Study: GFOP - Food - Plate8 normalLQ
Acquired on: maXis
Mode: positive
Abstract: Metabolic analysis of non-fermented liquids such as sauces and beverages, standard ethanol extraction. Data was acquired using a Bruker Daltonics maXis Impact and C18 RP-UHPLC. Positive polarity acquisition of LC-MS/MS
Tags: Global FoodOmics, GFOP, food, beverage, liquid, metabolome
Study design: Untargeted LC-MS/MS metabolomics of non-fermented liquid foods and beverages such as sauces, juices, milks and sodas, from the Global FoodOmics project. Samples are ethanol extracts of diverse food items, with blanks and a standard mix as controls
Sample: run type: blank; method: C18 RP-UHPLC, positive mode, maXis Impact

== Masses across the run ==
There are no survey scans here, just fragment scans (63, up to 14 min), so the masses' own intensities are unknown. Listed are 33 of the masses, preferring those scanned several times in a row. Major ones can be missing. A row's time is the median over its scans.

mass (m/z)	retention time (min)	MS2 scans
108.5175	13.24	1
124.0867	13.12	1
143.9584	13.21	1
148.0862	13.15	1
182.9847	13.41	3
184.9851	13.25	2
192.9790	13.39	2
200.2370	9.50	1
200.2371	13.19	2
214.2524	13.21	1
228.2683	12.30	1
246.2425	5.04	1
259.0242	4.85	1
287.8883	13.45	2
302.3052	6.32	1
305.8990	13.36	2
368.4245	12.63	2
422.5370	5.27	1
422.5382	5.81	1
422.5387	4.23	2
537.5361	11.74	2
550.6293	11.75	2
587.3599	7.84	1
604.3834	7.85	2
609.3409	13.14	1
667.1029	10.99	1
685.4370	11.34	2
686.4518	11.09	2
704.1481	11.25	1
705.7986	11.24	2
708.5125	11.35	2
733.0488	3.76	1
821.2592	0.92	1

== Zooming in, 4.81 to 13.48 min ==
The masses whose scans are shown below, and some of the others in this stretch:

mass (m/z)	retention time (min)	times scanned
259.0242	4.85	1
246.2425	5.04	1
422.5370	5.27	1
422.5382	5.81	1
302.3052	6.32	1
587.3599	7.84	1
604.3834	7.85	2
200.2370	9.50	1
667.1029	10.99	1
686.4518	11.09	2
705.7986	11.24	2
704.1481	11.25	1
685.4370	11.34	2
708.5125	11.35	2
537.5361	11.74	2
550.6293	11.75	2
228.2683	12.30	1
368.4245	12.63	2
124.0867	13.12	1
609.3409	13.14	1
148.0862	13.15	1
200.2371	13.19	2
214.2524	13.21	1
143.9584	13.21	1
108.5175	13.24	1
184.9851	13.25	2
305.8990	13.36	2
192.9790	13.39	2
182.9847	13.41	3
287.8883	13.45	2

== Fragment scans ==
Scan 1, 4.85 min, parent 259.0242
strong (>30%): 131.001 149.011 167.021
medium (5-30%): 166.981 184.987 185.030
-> Reads as metal adduct ion.

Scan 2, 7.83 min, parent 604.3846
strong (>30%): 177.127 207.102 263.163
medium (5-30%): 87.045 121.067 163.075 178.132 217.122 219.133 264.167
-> Cc1cc(CCC(=O)OCCOCCOCCOC(=O)CCc2cc(C)c(O)c(C(C)(C)C)c2)cc(C(C)(C)C)c1O or a close isomer (C34H50O8, [M+NH4]+).
Possible structures for C34H50O8 [M+NH4]+ (probability): Cc1cc(CCC(=O)OCCOCCOCCOC(=O)CCc2cc(C)c(O)c(C(C)(C)C)c2)cc(C(C)(C)C)c1O: 42%; something else: 58%

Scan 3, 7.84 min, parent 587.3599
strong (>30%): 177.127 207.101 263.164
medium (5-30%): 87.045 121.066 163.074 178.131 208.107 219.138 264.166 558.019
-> Comes out with scan 2, and the two masses fit one molecule, C34H50O8, as [M+NH4]+ there and [M+H]+ here. So this ion is probably C34H51O8+.

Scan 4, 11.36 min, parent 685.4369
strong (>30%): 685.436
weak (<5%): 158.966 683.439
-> The ion is C42H63NaO4P+. This ion alone may not settle the call.

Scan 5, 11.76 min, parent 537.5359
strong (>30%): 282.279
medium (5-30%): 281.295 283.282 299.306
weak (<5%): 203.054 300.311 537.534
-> Tentatively N-[2-(hexadecanoylamino)ethyl]hexadecanamide, CCCCCCCCCCCCCCCC(=O)NCCNC(=O)CCCCCCCCCCCCCCC or a related isomer (C34H68N2O2, [M+H]+). Likely class: Fatty Acyls.

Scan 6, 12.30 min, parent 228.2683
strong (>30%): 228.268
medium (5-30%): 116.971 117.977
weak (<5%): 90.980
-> Best ion formula, uncertain: C15H34N+.

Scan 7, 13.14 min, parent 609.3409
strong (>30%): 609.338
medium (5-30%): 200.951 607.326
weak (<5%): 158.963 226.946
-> Best ion formula, uncertain: C34H50NaO8+. This ion alone may not settle the call.

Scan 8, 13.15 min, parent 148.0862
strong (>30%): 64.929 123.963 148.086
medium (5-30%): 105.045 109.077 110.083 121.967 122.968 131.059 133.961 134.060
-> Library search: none. No confident formula.

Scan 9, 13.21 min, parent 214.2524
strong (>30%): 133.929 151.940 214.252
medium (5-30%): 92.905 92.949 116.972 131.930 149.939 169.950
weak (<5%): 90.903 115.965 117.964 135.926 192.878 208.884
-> Best ion formula, uncertain: C14H32N+. Much of the strong signal is not assigned to this ion.

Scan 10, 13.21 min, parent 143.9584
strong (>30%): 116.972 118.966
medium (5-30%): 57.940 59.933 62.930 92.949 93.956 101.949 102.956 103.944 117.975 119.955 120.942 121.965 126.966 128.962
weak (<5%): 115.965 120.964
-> Reads as inorganic or metal-containing ion.

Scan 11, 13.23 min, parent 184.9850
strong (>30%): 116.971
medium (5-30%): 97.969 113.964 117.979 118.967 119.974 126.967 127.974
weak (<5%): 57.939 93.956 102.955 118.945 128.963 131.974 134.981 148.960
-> Reads as inorganic or metal-containing ion.

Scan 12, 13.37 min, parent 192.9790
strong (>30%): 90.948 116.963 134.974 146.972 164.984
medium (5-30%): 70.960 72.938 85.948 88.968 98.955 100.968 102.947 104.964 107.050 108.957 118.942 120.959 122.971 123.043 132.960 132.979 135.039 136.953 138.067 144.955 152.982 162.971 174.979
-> Reads as inorganic or metal-containing ion.

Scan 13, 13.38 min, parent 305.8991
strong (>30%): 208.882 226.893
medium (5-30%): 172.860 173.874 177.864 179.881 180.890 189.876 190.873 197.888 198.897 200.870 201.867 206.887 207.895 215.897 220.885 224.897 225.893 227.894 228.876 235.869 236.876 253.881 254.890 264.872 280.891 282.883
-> Reads as inorganic or metal-containing ion.

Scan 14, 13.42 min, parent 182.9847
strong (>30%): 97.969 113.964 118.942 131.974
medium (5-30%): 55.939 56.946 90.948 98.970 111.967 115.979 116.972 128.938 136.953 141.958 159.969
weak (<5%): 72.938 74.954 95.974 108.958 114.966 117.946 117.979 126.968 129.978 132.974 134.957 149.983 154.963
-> Reads as inorganic or metal-containing ion.

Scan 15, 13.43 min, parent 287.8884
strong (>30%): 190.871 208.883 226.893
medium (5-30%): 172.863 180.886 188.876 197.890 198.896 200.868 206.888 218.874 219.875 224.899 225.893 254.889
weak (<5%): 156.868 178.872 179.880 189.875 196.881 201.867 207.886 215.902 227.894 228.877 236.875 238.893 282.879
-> Reads as inorganic or metal-containing ion.

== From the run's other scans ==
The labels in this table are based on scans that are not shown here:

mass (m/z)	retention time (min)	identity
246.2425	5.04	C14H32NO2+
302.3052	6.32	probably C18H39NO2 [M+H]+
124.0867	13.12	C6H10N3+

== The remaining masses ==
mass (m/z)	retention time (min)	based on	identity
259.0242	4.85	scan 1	probably a metal adduct ion
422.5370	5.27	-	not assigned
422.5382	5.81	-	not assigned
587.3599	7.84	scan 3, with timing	probably [M+H]+ of the molecule that gives 604.3834 (C34H50O8), usually a lab contaminant
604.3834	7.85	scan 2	Cc1cc(CCC(=O)OCCOCCOCCOC(=O)CCc2cc(C)c(O)c(C(C)(C)C)c2)cc(C(C)(C)C)c1O or an isomer, C34H50O8 [M+NH4]+, usually a lab contaminant
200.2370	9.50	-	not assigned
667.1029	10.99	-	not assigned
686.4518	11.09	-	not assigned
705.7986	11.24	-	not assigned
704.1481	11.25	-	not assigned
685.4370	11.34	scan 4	probably C42H63NaO4P+
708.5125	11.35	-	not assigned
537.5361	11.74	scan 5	tentatively N-[2-(hexadecanoylamino)ethyl]hexadecanamide or an isomer, C34H68N2O2 [M+H]+, usually a lab contaminant
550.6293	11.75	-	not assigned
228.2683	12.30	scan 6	tentatively C15H34N+
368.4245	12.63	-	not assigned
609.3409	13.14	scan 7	tentatively C34H50NaO8+
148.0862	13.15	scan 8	not assigned
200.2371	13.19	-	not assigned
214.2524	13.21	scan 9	tentatively C14H32N+ (the spectrum may be mixed)
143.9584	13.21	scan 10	probably an inorganic or metal-containing ion
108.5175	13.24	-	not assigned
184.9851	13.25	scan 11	probably an inorganic or metal-containing ion
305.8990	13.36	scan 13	probably an inorganic or metal-containing ion
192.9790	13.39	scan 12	probably an inorganic or metal-containing ion
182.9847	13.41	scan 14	probably an inorganic or metal-containing ion
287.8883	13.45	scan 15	probably an inorganic or metal-containing ion

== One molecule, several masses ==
- At 7.85 min, 2 masses probably come from one molecule, Cc1cc(CCC(=O)OCCOCCOCCOC(=O)CCc2cc(C)c(O)c(C(C)(C)C)c2)cc(C(C)(C)C)c1O or an isomer (C34H50O8), usually a lab contaminant: 604.3834 [M+NH4]+ and 587.3599 [M+H]+.